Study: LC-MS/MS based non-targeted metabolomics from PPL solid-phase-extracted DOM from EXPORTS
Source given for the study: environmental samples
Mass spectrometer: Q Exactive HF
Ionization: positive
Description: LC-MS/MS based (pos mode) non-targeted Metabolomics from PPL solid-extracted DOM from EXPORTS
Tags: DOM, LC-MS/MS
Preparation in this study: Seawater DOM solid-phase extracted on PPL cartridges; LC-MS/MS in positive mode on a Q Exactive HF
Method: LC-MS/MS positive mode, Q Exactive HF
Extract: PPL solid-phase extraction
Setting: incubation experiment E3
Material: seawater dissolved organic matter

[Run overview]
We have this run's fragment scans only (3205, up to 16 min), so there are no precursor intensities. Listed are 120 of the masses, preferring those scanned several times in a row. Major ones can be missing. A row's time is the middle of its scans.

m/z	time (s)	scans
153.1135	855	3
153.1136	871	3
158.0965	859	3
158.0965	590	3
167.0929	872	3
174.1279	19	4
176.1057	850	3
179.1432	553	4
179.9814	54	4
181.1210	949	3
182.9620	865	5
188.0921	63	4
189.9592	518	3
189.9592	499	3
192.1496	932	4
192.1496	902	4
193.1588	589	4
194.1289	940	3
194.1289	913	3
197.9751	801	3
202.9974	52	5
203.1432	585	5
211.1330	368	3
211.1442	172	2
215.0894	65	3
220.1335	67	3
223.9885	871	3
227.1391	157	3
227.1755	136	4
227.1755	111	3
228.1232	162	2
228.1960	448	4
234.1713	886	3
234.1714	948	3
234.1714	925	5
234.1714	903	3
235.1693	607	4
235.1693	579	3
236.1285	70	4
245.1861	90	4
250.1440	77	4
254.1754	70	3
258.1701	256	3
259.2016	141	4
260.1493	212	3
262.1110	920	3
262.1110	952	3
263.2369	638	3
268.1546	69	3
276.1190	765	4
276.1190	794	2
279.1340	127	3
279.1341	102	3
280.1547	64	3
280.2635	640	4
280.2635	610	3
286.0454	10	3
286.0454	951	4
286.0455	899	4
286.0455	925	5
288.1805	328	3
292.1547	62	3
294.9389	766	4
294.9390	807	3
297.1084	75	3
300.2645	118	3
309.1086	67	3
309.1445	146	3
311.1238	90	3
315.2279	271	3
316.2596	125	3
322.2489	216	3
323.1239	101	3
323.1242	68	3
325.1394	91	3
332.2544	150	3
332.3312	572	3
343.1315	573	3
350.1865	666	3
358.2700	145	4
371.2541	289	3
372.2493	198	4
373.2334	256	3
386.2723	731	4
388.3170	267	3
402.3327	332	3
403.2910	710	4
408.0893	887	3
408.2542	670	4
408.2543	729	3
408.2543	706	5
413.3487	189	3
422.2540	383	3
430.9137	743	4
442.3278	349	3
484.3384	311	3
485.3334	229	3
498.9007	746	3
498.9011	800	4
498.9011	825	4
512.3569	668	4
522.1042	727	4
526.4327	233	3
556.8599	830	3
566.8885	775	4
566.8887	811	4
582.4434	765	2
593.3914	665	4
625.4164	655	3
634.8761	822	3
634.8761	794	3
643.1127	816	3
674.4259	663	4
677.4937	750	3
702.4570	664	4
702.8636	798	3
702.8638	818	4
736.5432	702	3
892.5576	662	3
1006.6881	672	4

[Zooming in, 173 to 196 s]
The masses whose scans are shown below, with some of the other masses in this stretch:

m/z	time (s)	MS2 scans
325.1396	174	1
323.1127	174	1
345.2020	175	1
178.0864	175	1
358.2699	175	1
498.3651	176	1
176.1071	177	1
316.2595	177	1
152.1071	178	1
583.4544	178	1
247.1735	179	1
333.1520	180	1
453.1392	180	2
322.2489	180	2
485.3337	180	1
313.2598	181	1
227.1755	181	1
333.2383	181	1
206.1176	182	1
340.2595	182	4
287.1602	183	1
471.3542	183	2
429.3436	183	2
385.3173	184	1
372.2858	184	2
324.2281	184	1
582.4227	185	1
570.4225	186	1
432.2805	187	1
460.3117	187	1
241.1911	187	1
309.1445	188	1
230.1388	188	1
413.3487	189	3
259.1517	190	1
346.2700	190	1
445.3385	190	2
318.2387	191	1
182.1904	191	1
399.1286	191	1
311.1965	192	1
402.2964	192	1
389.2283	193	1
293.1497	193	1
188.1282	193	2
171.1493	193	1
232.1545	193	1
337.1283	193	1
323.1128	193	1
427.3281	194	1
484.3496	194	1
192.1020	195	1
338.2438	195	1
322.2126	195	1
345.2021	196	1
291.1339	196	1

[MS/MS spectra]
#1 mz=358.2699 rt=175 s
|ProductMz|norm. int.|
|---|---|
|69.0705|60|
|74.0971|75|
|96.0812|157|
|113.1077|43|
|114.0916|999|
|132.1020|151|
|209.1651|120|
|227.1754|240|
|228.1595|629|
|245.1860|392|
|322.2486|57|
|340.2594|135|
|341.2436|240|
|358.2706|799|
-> Likely 6-[6-(6-aminohexanoylamino)hexanoylamino]hexanoic acid, NCCCCCC(=O)NCCCCCC(=O)NCCCCCC(=O)O (C18H35N3O4, [M+H]+).
Candidates for C18H35N3O4 [M+H]+, with the chance of each: 6-[6-(6-aminohexanoylamino)hexanoylamino]hexanoic acid, NCCCCCC(=O)NCCCCCC(=O)NCCCCCC(=O)O (71%); other (29%)
Peak formulas, by exact mass: 69.0705 C5H9+; 74.0971 C4H12N+ from *CCCCN; 96.0812 C6H10N+; 113.1077 C6H13N2+; 114.0916 C6H12NO+ from *C(=O)CCCCCN; 132.1020 C6H14NO2+ from *NCCCCCC(=O)O; 209.1651 C12H21N2O+; 227.1754 C12H23N2O2+ from *C(=O)CCCCCNC(=O)CCCCCN; 228.1595 C12H22NO3+ from *CCCCCC(=O)NCCCCCC(=O)O; 245.1860 C12H25N2O3+ from *NCCCCCC(=O)NCCCCCC(=O)O; 341.2436 C18H33N2O4+ loss of NH3; 358.2706 C18H36N3O4+ precursor

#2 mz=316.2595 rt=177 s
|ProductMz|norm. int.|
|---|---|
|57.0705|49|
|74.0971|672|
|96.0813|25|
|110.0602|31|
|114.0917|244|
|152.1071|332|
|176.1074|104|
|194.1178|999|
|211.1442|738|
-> Ranked ion formulas (unconfirmed): C16H34N3O3+, score 0.33. Fragments with one fitting formula: 152.1071 C9H14NO+, 114.0917 C6H12NO+, 74.0971 C4H12N+.

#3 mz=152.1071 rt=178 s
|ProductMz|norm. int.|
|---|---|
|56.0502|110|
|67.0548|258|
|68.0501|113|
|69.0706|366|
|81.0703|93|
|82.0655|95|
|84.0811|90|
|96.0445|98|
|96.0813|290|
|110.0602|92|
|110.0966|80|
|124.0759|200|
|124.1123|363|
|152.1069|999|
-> Ion formula C9H14NO+; adduct and structure open.
Peak formulas, by exact mass: 56.0502 C3H6N+ loss of C6H8O; 67.0548 C5H7+ loss of C4H7NO; 68.0501 C4H6N+ loss of C5H8O; 69.0706 C5H9+ loss of C4H5NO; 81.0703 C6H9+ loss of C3H5NO; 82.0655 C5H8N+ loss of C4H6O; 84.0811 C5H10N+ loss of C4H4O; 96.0445 C5H6NO+ loss of C4H8; 96.0813 C6H10N+ loss of C3H4O; 110.0602 C6H8NO+ loss of C3H6; 110.0966 C7H12N+ loss of C2H2O; 124.0759 C7H10NO+ loss of C2H4; 124.1123 C8H14N+ loss of CO; 152.1069 C9H14NO+ precursor

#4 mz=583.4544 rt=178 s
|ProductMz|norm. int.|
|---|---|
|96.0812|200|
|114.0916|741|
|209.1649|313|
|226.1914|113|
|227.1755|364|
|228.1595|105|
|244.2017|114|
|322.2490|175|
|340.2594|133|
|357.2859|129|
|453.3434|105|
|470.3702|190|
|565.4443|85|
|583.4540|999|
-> C30H59N6O5+; most likely C30H58N6O5 as [M+H]+. No structure assigned.
Peak formulas, by exact mass: 96.0812 C6H10N+; 114.0916 C6H12NO+; 209.1649 C12H21N2O+; 226.1914 C12H24N3O+; 227.1755 C12H23N2O2+; 228.1595 C12H22NO3+; 322.2490 C16H30N6O+•; 340.2594 C16H32N6O2+•; 565.4443 C30H57N6O4+ loss of H2O; 583.4540 C30H59N6O5+ precursor

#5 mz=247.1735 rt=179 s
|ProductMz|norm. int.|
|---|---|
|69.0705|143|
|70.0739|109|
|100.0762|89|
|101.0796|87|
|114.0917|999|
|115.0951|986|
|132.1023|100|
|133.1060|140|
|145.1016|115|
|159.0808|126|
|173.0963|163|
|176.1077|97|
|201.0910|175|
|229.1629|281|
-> Best ion formula, uncertain: C12H24NO4+. The selected precursor is its M+1 isotope peak.

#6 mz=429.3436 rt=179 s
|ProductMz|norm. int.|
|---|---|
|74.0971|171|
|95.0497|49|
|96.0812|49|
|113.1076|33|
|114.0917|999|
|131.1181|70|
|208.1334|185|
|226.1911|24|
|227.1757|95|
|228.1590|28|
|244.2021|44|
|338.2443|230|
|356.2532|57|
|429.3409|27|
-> Best ion formula, uncertain: C22H45N4O4+. This ion alone may not settle the call.
Peak formulas, by exact mass: 74.0971 C4H12N+; 95.0497 C6H7O+; 96.0812 C6H10N+; 114.0917 C6H12NO+; 131.1181 C6H15N2O+; 208.1334 C12H18NO2+; 227.1757 C12H23N2O2+; 244.2021 C12H26N3O2+; 429.3409 C22H45N4O4+ precursor

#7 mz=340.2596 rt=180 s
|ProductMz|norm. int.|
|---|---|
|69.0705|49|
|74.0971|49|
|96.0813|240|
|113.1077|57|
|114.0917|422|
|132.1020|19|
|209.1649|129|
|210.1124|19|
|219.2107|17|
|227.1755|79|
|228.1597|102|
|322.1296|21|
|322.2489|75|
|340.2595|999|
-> Ion formula C18H34N3O3+; adduct and structure open.
Peak formulas, by exact mass: 69.0705 C5H9+; 74.0971 C4H12N+; 96.0813 C6H10N+; 113.1077 C6H13N2+; 114.0917 C6H12NO+; 132.1020 C6H14NO2+; 209.1649 C12H21N2O+; 210.1124 C11H16NO3+; 219.2107 C16H27+; 227.1755 C12H23N2O2+; 228.1597 C12H22NO3+; 340.2595 C18H34N3O3+ precursor

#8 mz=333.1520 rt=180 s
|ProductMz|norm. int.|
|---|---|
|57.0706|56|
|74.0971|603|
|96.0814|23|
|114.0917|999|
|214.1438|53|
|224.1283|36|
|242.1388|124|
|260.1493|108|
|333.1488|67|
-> Ion formula C13H26NaO8+; adduct and structure open. This ion alone may not settle the call. Much of the strong signal is not assigned to this ion.

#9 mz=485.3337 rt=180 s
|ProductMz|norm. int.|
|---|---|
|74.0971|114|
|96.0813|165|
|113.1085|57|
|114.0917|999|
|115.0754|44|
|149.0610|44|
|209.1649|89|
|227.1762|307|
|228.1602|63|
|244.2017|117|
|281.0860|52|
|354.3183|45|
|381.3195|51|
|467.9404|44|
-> C24H45N4O6+; most likely C24H44N4O6 as [M+H]+. No structure assigned. Class: Carboxylic acids and derivatives. A better scan would help confirm this.
Peak formulas, by exact mass: 74.0971 C4H12N+; 96.0813 C6H10N+; 113.1085 C6H13N2+; 114.0917 C6H12NO+; 115.0754 C6H11O2+; 149.0610 C9H9O2+; 209.1649 C12H21N2O+; 227.1762 C12H23N2O2+; 228.1602 C12H22NO3+

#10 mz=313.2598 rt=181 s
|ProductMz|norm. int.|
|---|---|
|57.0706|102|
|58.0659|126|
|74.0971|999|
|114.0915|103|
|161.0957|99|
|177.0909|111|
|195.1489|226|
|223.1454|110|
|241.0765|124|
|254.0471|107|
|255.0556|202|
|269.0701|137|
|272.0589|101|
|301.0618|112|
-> Fragments with one fitting formula: 114.0915 C6H12NO+, 74.0971 C4H12N+.

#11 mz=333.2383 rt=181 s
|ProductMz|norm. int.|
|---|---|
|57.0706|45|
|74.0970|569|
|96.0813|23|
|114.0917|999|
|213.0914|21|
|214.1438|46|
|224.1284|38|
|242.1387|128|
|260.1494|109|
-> C16H33N2O5+; most likely C16H29NO5 as [M+NH4]+. No structure assigned. Class: Fatty Acyls.
Peak formulas, by exact mass: 57.0706 C4H9+; 74.0970 C4H12N+; 114.0917 C6H12NO+; 214.1438 C11H20NO3+; 260.1494 C12H22NO5+ loss of C4H11N

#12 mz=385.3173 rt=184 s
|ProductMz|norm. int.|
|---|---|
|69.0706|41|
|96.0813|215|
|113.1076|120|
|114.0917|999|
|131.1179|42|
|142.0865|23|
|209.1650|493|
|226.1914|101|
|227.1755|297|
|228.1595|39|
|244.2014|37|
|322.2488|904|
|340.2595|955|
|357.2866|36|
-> Mass differences fit C2H7N to 340.2595. Fragments with one fitting formula: 114.0917 C6H12NO+, 113.1076 C6H13N2+, 96.0813 C6H10N+.

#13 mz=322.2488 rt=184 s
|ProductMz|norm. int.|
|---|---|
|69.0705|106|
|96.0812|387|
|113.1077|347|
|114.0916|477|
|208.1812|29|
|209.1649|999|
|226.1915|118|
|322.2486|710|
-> Appears at about the same time as scan 1, and together they fit one molecule, C18H35N3O4, as [M+H]+ there and [M+H-2H2O]+ here. The ion is then C18H32N3O2+.
Peak formulas, by exact mass: 69.0705 C5H9+; 96.0812 C6H10N+; 113.1077 C6H13N2+; 114.0916 C6H12NO+; 209.1649 C12H21N2O+; 226.1915 C12H24N3O+ loss of C6H8O; 322.2486 C18H32N3O2+ precursor

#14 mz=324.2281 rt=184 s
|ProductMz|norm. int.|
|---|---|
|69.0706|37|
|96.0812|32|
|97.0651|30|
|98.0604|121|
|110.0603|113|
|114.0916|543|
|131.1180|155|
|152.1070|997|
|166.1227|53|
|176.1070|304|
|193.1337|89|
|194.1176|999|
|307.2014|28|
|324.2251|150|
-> C17H30N3O3+; most likely C17H29N3O3 as [M+H]+. No structure assigned.
Peak formulas, by exact mass: 98.0604 C5H8NO+; 110.0603 C6H8NO+; 114.0916 C6H12NO+; 131.1180 C6H15N2O+; 152.1070 C9H14NO+; 166.1227 C10H16NO+; 176.1070 C11H14NO+; 193.1337 C11H17N2O+; 194.1176 C11H16NO2+

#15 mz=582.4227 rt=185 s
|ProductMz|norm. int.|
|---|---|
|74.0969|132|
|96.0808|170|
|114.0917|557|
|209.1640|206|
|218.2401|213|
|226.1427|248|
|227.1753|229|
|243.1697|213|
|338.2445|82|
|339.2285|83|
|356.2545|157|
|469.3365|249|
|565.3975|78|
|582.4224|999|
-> Best ion formula, uncertain: C30H56N5O6+.
Peak formulas, by exact mass: 74.0969 C4H12N+; 96.0808 C6H10N+; 114.0917 C6H12NO+; 209.1640 C10H19N5+•; 226.1427 C10H18N4O2+•; 227.1753 C12H23N2O2+; 338.2445 C18H32N3O3+; 339.2285 C18H31N2O4+; 356.2545 C18H34N3O4+; 565.3975 C30H53N4O6+ loss of NH3; 582.4224 C30H56N5O6+ precursor

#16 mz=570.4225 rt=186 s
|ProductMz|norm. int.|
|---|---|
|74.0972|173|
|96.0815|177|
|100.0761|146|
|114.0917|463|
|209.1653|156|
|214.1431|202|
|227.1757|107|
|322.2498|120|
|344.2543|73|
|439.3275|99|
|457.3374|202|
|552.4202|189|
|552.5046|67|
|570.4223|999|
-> C29H56N5O6+; most likely C29H55N5O6 as [M+H]+. No structure assigned.
Peak formulas, by exact mass: 74.0972 C4H12N+; 96.0815 C6H10N+; 100.0761 C5H10NO+; 114.0917 C6H12NO+; 209.1653 C12H21N2O+; 227.1757 C12H23N2O2+; 322.2498 C18H32N3O2+; 570.4223 C29H56N5O6+ precursor

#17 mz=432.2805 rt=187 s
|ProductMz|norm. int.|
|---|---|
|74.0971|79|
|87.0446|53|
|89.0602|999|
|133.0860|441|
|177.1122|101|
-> Likely Nonaethylene glycol, OCCOCCOCCOCCOCCOCCOCCOCCOCCO (C18H38O10, [M+NH4]+). Class: Organooxygen compounds.
Candidates for C18H38O10 [M+NH4]+, with the chance of each: Nonaethylene glycol, OCCOCCOCCOCCOCCOCCOCCOCCOCCO (87%); other (13%)
Peak formulas, by exact mass: 87.0446 C4H7O2+; 89.0602 C4H9O2+ from *CCOCCO; 133.0860 C6H13O3+ from *CCOCCOCCO; 177.1122 C8H17O4+ from *CCOCCOCCOCCO

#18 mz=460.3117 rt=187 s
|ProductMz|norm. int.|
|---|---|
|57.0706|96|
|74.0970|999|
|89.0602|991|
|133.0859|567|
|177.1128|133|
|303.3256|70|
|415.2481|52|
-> Best ion formula, uncertain: C20H46NO10+.
Peak formulas, by exact mass: 57.0706 C4H9+; 89.0602 C4H9O2+; 133.0859 C6H13O3+; 177.1128 C8H17O4+

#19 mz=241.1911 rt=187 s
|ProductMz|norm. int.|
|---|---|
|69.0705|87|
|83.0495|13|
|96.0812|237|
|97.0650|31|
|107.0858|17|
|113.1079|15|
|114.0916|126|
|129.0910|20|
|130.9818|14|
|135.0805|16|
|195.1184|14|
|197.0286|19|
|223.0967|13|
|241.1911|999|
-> Best ion formula, uncertain: C13H25N2O2+.
Peak formulas, by exact mass: 69.0705 C5H9+; 83.0495 C5H7O+; 96.0812 C6H10N+; 97.0650 C6H9O+; 107.0858 C8H11+; 113.1079 C6H13N2+; 114.0916 C6H12NO+; 129.0910 C7H13O2+; 241.1911 C13H25N2O2+ precursor

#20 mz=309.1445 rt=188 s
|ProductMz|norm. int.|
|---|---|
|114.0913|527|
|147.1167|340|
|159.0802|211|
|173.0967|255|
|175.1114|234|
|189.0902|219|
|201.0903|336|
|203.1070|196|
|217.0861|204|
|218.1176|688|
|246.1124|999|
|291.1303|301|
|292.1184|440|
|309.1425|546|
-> Mass differences fit NH3 to 292.1184. Fragments with one fitting formula: 114.0913 C6H12NO+.

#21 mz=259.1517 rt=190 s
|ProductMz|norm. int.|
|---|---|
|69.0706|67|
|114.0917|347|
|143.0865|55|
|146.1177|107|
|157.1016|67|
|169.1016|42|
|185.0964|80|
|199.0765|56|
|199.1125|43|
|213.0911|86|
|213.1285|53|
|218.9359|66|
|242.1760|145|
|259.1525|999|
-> Ion formula C11H24NaO5+; adduct and structure open. This ion alone may not settle the call.

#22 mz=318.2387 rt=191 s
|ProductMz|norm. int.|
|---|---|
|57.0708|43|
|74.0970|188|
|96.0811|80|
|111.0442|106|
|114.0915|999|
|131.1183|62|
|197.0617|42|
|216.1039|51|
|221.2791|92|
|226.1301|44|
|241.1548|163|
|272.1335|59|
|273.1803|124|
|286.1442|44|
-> C15H32N3O4+; most likely C15H28N2O4 as [M+NH4]+. No structure assigned.
Peak formulas, by exact mass: 57.0708 C4H9+; 74.0970 C4H12N+; 96.0811 C6H10N+; 111.0442 C6H7O2+; 114.0915 C6H12NO+; 131.1183 C6H15N2O+; 241.1548 C12H21N2O3+

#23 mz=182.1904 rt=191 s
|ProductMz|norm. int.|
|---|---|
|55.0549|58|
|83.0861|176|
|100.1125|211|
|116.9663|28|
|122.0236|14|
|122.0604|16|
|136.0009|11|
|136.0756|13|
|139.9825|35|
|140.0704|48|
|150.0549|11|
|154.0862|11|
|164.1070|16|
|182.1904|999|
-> Ion formula C12H24N+; adduct and structure open. Class: Organonitrogen compounds. A better scan would help confirm this.
Peak formulas, by exact mass: 55.0549 C4H7+; 83.0861 C6H11+ loss of C6H13N; 100.1125 C6H14N+ loss of C6H10; 182.1904 C12H24N+ precursor

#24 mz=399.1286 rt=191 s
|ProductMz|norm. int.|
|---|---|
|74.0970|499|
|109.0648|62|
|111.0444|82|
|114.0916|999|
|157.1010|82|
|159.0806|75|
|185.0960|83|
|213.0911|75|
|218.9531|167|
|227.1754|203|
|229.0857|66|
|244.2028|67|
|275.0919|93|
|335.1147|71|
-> Ion formula C18H23O10+; adduct and structure open. A better scan would help confirm this. Much of the strong signal is not assigned to this ion.

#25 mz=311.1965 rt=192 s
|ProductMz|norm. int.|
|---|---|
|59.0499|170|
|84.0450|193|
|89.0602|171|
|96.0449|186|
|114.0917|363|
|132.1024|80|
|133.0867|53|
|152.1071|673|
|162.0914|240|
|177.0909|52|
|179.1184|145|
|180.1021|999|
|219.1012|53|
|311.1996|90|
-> C16H27N2O4+; most likely C16H26N2O4 as [M+H]+. No structure assigned.
Peak formulas, by exact mass: 59.0499 C3H7O+; 84.0450 C4H6NO+; 96.0449 C5H6NO+; 114.0917 C6H12NO+; 132.1024 C6H14NO2+; 152.1071 C9H14NO+; 162.0914 C10H12NO+; 177.0909 C11H13O2+; 179.1184 C10H15N2O+; 180.1021 C10H14NO2+; 311.1996 C16H27N2O4+ precursor

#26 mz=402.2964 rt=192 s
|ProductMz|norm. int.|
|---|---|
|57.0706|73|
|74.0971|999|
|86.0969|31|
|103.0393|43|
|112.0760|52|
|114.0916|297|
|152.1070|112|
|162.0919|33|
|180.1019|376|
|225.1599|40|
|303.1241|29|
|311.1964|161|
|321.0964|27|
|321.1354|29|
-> Fragments with one fitting formula: 152.1070 C9H14NO+, 114.0916 C6H12NO+, 112.0760 C6H10NO+, 74.0971 C4H12N+, 57.0706 C4H9+.

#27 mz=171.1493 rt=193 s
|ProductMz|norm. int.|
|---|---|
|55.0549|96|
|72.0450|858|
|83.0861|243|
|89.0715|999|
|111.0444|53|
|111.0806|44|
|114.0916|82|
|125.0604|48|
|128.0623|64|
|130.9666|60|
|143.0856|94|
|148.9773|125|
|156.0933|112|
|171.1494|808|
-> [M+H]+ of C9H18N2O; best candidate, uncertain: 3-Cyclohexyl-1,1-dimethylurea, CN(C)C(=O)NC1CCCCC1.
Candidates for C9H18N2O [M+H]+, with the chance of each: 3-Cyclohexyl-1,1-dimethylurea, CN(C)C(=O)NC1CCCCC1 (54%); other (46%)
Peak formulas, by exact mass: 55.0549 C4H7+; 72.0450 C3H6NO+ loss of C6H13N; 83.0861 C6H11+ loss of C3H8N2O; 89.0715 C3H9N2O+ loss of C6H10; 111.0806 C7H11O+ loss of C2H8N2; 114.0916 C6H12NO+ loss of C3H7N; 171.1494 C9H19N2O+ precursor

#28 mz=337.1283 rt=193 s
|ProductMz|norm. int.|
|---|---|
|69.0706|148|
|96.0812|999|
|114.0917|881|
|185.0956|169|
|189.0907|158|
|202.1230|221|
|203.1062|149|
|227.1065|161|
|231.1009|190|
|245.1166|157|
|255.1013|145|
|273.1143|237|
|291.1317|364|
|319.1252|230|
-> C17H21O7+; most likely C17H20O7 as [M+H]+. No structure assigned.

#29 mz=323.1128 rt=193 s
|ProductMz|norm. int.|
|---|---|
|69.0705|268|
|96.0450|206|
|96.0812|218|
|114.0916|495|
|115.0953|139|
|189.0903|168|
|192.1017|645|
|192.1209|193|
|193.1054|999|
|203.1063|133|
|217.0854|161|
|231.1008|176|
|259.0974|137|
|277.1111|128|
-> Best ion formula, uncertain: C16H19O7+. This ion alone may not settle the call.

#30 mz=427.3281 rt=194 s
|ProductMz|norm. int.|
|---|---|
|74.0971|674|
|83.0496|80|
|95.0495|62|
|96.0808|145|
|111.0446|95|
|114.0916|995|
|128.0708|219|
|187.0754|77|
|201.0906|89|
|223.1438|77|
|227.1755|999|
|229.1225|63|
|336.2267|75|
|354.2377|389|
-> Best ion formula, uncertain: C22H43N4O4+.
Peak formulas, by exact mass: 74.0971 C4H12N+; 83.0496 C5H7O+; 95.0495 C6H7O+; 96.0808 C6H10N+; 111.0446 C6H7O2+; 114.0916 C6H12NO+; 128.0708 C6H10NO2+; 187.0754 C12H11O2+; 227.1755 C12H23N2O2+; 229.1225 C15H17O2+

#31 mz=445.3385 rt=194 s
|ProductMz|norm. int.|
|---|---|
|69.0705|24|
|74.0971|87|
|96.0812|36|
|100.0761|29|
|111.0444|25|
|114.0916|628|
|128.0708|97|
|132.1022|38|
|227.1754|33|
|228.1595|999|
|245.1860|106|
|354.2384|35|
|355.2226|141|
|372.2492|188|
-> Ranked ion formulas (unconfirmed): C22H45N4O5+, score 0.13. Fragments with one fitting formula: 128.0708 C6H10NO2+, 114.0916 C6H12NO+, 74.0971 C4H12N+.

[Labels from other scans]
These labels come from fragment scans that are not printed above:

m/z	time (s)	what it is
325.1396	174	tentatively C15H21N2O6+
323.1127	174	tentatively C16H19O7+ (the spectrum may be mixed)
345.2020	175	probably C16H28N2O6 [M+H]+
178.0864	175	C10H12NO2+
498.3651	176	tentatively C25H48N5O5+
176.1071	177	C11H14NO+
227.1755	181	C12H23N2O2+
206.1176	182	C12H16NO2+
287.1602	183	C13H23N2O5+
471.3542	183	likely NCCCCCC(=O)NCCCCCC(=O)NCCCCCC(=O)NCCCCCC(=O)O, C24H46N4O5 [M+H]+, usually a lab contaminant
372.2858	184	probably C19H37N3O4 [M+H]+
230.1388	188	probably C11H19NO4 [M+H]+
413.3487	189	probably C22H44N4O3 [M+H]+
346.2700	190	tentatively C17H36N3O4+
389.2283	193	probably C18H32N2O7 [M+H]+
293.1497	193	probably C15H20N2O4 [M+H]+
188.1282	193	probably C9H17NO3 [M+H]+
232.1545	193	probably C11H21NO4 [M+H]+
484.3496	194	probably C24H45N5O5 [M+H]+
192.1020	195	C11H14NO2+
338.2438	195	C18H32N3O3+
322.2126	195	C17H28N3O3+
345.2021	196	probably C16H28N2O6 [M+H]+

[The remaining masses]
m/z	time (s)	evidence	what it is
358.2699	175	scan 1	likely 6-[6-(6-aminohexanoylamino)hexanoylamino]hexanoic acid, C18H35N3O4 [M+H]+, usually a lab contaminant
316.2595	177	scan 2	unknown
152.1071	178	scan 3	C9H14NO+
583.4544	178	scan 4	probably C30H58N6O5 [M+H]+
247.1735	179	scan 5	perhaps an isotope peak of C12H24NO4+
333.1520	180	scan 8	probably C13H26NaO8+ (the spectrum may be mixed)
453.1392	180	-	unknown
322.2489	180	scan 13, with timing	probably [M+H-2H2O]+ of the molecule that gives 358.2699 (C18H35N3O4), usually a lab contaminant
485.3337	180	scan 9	probably C24H44N4O6 [M+H]+
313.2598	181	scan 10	unknown
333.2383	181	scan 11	probably C16H29NO5 [M+NH4]+
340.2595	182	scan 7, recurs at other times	C18H34N3O3+ (perhaps background, or a peak's tail)
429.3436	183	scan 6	tentatively C22H45N4O4+
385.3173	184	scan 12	unknown
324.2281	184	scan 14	probably C17H29N3O3 [M+H]+
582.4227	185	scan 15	tentatively C30H56N5O6+
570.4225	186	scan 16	probably C29H55N5O6 [M+H]+
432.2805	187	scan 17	likely Nonaethylene glycol, C18H38O10 [M+NH4]+, usually a lab contaminant
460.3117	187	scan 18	tentatively C20H46NO10+, in a PEG-type series, so probably a contaminant
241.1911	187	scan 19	tentatively C13H25N2O2+
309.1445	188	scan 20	unknown
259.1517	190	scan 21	probably C11H24NaO5+
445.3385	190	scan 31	unknown
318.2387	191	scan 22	probably C15H28N2O4 [M+NH4]+
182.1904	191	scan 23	probably C12H24N+
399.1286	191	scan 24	probably C18H23O10+ (the spectrum may be mixed)
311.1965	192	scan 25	probably C16H26N2O4 [M+H]+
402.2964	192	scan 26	unknown
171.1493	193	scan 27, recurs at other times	tentatively 3-Cyclohexyl-1,1-dimethylurea, C9H18N2O [M+H]+ (perhaps background, or a peak's tail)
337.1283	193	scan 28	probably C17H20O7 [M+H]+
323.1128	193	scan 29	tentatively C16H19O7+
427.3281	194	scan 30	tentatively C22H43N4O4+
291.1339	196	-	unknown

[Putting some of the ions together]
- At 175 s, 2 masses probably come from one molecule, likely 6-[6-(6-aminohexanoylamino)hexanoylamino]hexanoic acid (C18H35N3O4), usually a lab contaminant: 358.2699 [M+H]+ and 322.2489 [M+H-2H2O]+.